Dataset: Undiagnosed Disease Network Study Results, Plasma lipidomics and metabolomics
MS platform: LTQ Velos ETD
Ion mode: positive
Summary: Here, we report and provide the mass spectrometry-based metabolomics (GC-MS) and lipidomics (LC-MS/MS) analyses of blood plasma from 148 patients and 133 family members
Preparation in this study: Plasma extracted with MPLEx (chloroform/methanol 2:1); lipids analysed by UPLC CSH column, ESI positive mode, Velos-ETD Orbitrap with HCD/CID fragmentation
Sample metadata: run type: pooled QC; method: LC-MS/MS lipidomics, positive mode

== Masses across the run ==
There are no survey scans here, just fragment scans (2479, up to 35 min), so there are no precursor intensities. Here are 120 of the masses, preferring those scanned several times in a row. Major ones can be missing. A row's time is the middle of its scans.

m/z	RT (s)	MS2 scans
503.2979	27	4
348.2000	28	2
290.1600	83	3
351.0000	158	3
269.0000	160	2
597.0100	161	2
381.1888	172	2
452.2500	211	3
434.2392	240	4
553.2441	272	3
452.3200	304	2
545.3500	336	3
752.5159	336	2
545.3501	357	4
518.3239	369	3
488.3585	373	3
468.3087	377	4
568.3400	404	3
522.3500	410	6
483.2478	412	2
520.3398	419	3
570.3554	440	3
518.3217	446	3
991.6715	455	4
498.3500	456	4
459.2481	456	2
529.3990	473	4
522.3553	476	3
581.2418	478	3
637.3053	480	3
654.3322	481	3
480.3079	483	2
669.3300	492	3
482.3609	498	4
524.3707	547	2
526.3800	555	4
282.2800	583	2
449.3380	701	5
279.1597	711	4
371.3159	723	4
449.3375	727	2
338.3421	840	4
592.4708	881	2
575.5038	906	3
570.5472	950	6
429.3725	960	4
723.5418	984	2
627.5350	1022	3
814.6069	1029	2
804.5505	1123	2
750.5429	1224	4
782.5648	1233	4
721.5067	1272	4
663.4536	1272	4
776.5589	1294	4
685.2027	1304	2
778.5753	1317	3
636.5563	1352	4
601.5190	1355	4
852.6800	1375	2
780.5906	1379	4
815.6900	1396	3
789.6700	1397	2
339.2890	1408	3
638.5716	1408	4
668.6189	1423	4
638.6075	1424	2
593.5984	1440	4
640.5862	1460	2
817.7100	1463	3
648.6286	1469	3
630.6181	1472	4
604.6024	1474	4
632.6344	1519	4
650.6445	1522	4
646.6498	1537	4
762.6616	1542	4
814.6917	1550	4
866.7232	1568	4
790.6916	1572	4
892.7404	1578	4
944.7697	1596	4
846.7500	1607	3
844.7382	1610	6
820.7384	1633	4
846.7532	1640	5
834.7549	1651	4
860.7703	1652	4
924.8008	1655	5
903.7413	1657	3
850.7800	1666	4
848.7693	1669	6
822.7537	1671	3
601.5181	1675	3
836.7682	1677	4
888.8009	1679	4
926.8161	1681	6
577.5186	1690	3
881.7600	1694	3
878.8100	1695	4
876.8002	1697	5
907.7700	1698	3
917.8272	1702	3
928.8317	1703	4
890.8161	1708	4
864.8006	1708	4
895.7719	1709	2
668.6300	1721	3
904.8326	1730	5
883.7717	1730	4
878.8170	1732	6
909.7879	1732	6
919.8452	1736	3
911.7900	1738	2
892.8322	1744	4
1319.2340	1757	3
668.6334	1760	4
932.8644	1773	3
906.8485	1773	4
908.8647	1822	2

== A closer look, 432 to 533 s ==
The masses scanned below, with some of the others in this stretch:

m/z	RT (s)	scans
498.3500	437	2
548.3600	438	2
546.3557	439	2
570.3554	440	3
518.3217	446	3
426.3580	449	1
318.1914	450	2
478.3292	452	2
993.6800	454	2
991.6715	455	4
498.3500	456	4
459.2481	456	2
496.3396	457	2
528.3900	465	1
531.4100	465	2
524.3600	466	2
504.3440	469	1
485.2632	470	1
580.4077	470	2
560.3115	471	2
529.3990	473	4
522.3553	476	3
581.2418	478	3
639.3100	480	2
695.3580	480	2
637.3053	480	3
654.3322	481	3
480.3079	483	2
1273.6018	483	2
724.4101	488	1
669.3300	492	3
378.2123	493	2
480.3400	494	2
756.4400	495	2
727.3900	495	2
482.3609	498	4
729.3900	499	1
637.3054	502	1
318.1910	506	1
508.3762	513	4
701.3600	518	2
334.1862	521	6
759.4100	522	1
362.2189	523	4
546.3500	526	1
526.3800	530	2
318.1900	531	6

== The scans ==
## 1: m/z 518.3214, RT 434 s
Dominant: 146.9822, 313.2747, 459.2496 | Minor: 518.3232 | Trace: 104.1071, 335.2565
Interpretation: Tentatively the lipid LPC 16:0 (C24H50NO7P, [M+Na]+).
Peak formulas, by exact mass: m/z 146.9822 C2H5NaO4P+ | m/z 313.2747 C19H37O3+ | m/z 459.2496 C21H41NaO7P+ (C3H9N lost) | m/z 518.3232 precursor

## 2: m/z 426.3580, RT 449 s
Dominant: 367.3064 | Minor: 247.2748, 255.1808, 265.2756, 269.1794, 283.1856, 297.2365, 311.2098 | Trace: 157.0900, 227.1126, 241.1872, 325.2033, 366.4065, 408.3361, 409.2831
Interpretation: Composition C25H48NO4+; not identified further. This scan alone may not settle the call.

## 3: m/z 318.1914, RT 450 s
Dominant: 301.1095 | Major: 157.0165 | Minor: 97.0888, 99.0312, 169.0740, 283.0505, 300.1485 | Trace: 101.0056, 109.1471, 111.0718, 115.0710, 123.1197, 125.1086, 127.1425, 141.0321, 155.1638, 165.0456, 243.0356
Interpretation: Composition C15H28NO6+; not identified further. This scan alone may not settle the call.

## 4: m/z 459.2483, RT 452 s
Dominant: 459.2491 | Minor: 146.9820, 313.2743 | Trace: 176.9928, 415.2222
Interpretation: Tentatively C=COP(=O)(O)OCC(O)COC(=O)CCCCCCCCCCCCCCC or a related isomer (C21H41O7P, [M+Na]+). Class: Glycerophospholipids.
Peak formulas, by exact mass: m/z 146.9820 C2H5NaO4P+ | m/z 313.2743 C19H37O3+ | m/z 415.2222 C19H37NaO6P+ (C2H4O lost) | m/z 459.2491 precursor
Candidates for C21H41O7P [M+Na]+, with the chance of each: C=COP(=O)(O)OCC(O)COC(=O)CCCCCCCCCCCCCCC (0.25) | CCCCCCCCCCCCCCCC(=O)OCC(O)COP1(=O)OCCO1 (in silico) (0.10) | other (0.65)

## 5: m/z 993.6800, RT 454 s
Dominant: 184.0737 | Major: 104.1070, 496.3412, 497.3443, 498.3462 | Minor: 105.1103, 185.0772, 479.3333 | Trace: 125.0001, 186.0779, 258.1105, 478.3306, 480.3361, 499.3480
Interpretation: Best ion formula, uncertain: C48H101N2O14P2+. What was isolated is the M+2 isotope of that ion.

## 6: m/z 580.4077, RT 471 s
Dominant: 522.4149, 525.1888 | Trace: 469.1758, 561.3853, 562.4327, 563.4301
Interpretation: Best ion formula, uncertain: C28H59N3O7P+. This scan alone may not settle the call. Some main peaks are unassigned, so the spectrum may be mixed.

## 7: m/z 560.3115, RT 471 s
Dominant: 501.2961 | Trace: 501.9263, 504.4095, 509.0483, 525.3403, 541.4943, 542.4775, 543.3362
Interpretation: Probably LPC 18:1, C26H52NO7P, as [M+K]+. This scan alone may not settle the call.

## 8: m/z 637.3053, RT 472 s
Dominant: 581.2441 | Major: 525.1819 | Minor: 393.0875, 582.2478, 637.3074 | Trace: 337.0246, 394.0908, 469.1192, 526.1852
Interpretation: Best ion formula, uncertain: C33H51O8P2+.
Peak formulas, by exact mass: m/z 393.0875 C15H23O8P2+ | m/z 469.1192 C21H27O8P2+ | m/z 525.1819 C25H35O8P2+ | m/z 581.2441 C29H43O8P2+ (C4H8 lost) | m/z 637.3074 precursor
Candidates for C33H50O8P2 [M+H]+, with the chance of each: CC(C)(C)c1ccc(OP2(=O)OCC3(CO2)COP(=O)(Oc2ccc(C(C)(C)C)cc2C(C)(C)C)OC3)c(C(C)(C)C)c1 (0.47) | other (0.53)

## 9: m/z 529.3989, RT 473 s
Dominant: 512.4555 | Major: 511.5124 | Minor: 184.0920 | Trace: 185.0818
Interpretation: Best ion formula, uncertain: C32H53N2O4+. This scan alone may not settle the call. Some main peaks are unassigned, so the spectrum may be mixed.

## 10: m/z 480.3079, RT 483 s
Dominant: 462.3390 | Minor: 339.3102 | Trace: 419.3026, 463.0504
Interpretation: Best ion formula, uncertain: C23H47NO7P+. This scan alone may not settle the call. Some main peaks are unassigned, so the spectrum may be mixed.

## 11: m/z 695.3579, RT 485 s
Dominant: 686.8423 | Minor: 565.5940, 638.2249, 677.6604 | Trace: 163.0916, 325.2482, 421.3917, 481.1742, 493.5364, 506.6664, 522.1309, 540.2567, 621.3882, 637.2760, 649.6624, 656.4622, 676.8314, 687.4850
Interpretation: Best ion formula, uncertain: C35H57N2O8P2+. Another ion of the same compound would help confirm this.

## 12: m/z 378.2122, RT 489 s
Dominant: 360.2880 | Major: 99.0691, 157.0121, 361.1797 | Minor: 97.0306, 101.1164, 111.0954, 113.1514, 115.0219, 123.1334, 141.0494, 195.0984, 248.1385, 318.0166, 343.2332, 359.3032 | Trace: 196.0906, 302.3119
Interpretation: Best ion formula, uncertain: C17H32NO8+. This scan alone may not settle the call.

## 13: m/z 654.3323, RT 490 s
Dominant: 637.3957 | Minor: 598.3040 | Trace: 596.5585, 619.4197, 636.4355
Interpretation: Best ion formula, uncertain: C33H54NO8P2+. This scan alone may not settle the call. Some main peaks are unassigned, so the spectrum may be mixed.

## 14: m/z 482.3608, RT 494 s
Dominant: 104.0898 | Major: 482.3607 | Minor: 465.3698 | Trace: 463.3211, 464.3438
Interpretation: Composition C24H53NO6P+; not identified further. This scan alone may not settle the call.

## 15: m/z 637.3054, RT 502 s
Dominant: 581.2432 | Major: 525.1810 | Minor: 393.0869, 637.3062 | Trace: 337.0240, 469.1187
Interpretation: [M+H]+ of C33H50O8P2; best candidate, uncertain: CC(C)(C)c1ccc(OP2(=O)OCC3(CO2)COP(=O)(Oc2ccc(C(C)(C)C)cc2C(C)(C)C)OC3)c(C(C)(C)C)c1. This scan alone may not settle the call.
Peak formulas, by exact mass: m/z 337.0240 C11H15O8P2+ | m/z 393.0869 C15H23O8P2+ | m/z 469.1187 C21H27O8P2+ | m/z 525.1810 C25H35O8P2+ | m/z 581.2432 C29H43O8P2+ (C4H8 lost) | m/z 637.3062 precursor
Candidates for C33H50O8P2 [M+H]+, with the chance of each: CC(C)(C)c1ccc(OP2(=O)OCC3(CO2)COP(=O)(Oc2ccc(C(C)(C)C)cc2C(C)(C)C)OC3)c(C(C)(C)C)c1 (0.58) | other (0.42)

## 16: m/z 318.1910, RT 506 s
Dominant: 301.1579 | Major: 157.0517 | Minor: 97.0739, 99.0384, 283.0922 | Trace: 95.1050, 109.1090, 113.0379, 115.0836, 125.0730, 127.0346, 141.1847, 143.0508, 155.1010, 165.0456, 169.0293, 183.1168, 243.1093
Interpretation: Composition C15H28NO6+; not identified further. This scan alone may not settle the call. Some main peaks are unassigned, so the spectrum may be mixed.

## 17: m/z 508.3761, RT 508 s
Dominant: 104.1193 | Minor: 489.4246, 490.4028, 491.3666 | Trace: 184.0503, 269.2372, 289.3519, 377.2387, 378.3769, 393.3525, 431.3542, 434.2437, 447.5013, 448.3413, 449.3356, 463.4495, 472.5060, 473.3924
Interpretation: Best ion formula, uncertain: C26H55NO6P+. This scan alone may not settle the call.

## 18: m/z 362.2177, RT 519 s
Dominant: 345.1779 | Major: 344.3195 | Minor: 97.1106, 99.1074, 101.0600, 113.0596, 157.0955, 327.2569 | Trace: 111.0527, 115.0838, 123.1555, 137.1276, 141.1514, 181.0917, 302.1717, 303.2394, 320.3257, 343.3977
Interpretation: Composition C17H32NO7+; not identified further. This scan alone may not settle the call.

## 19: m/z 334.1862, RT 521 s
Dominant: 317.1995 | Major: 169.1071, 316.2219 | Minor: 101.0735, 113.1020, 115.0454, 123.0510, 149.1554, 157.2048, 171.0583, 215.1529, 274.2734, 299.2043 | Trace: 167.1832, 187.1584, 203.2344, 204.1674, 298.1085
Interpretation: Composition C15H28NO7+; not identified further. This scan alone may not settle the call.

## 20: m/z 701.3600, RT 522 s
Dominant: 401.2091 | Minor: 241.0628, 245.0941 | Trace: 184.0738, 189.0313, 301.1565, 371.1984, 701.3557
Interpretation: Best ion formula, uncertain: C35H59O10P2+.
Peak formulas, by exact mass: m/z 189.0313 C7H10O4P+ | m/z 241.0628 C11H14O4P+ | m/z 245.0941 C11H18O4P+ | m/z 401.2091 C20H34O6P+ | m/z 701.3557 precursor

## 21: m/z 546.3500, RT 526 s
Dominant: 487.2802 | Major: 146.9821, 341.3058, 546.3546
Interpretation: Probably LPC 18:0, C26H54NO7P, as [M+Na]+.
Peak formulas, by exact mass: m/z 146.9821 C2H5NaO4P+ | m/z 341.3058 C21H41O3+ | m/z 487.2802 C23H45NaO7P+ (C3H9N lost) | m/z 546.3546 precursor

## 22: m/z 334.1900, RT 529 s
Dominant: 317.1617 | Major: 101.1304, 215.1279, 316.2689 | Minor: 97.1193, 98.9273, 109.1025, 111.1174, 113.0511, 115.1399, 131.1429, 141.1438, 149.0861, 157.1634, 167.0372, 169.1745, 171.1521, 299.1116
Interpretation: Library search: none. Formula: undetermined. Low-mass fragments fit 131.1429 C8H19O+, 111.1174 C8H15+.

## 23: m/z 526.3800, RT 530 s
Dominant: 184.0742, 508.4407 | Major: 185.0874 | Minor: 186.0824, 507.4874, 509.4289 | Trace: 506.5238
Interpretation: Best ion formula, uncertain: C26H55NO7P+. What was isolated is the M+2 isotope of that ion.

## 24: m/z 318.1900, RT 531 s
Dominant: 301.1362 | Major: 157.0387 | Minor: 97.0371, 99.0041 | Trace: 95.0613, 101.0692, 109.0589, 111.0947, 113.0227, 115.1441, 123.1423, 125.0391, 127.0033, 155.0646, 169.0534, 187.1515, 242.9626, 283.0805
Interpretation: Composition C15H28NO6+; not identified further. This scan alone may not settle the call. Some main peaks are unassigned, so the spectrum may be mixed.

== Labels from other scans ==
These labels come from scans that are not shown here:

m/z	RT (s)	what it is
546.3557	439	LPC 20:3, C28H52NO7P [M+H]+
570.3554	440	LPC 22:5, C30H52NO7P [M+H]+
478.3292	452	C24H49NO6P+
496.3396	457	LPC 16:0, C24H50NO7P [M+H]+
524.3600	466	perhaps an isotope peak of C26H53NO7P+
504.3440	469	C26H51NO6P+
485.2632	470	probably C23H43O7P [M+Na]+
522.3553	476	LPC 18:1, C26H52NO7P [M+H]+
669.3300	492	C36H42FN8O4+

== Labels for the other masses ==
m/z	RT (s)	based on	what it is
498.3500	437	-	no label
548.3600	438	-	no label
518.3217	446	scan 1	tentatively LPC 16:0, C24H50NO7P [M+Na]+
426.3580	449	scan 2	probably C25H48NO4+
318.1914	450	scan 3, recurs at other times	probably C15H28NO6+ (perhaps background, or a peak's tail)
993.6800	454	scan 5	perhaps an isotope peak of C48H101N2O14P2+
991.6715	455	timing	probably [2M+H]+ of the molecule that gives 496.3396 (LPC 16:0)
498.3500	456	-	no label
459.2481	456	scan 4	tentatively C=COP(=O)(O)OCC(O)COC(=O)CCCCCCCCCCCCCCC or an isomer, C21H41O7P [M+Na]+
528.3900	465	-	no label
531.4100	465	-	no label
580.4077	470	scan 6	tentatively C28H59N3O7P+ (the spectrum may be mixed)
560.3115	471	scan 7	likely LPC 18:1, C26H52NO7P [M+K]+
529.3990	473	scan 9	tentatively C32H53N2O4+ (the spectrum may be mixed)
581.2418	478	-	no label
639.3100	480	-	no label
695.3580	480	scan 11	tentatively C35H57N2O8P2+
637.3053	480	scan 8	tentatively C33H51O8P2+
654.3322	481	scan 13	tentatively C33H54NO8P2+ (the spectrum may be mixed)
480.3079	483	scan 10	tentatively C23H47NO7P+ (the spectrum may be mixed)
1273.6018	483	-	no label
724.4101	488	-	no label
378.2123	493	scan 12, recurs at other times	tentatively C17H32NO8+ (perhaps background, or a peak's tail)
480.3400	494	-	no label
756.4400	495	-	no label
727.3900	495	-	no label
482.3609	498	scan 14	probably C24H53NO6P+
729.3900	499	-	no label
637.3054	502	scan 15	tentatively CC(C)(C)c1ccc(OP2(=O)OCC3(CO2)COP(=O)(Oc2ccc(C(C)(C)C)cc2C(C)(C)C)OC3)c(C(C)(C)C)c1, C33H50O8P2 [M+H]+, usually a lab contaminant
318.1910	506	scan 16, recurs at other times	probably C15H28NO6+ (the spectrum may be mixed) (perhaps background, or a peak's tail)
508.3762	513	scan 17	tentatively C26H55NO6P+
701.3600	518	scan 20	tentatively C35H59O10P2+
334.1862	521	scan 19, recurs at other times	probably C15H28NO7+ (perhaps background, or a peak's tail)
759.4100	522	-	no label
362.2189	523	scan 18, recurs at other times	probably C17H32NO7+ (perhaps background, or a peak's tail)
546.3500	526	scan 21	likely LPC 18:0, C26H54NO7P [M+Na]+
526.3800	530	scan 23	perhaps an isotope peak of C26H55NO7P+
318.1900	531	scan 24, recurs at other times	probably C15H28NO6+ (the spectrum may be mixed) (perhaps background, or a peak's tail)

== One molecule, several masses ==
- At 457 s, 2 masses probably come from one molecule, LPC 16:0 (C24H50NO7P): 496.3396 [M+H]+ and 991.6715 [2M+H]+.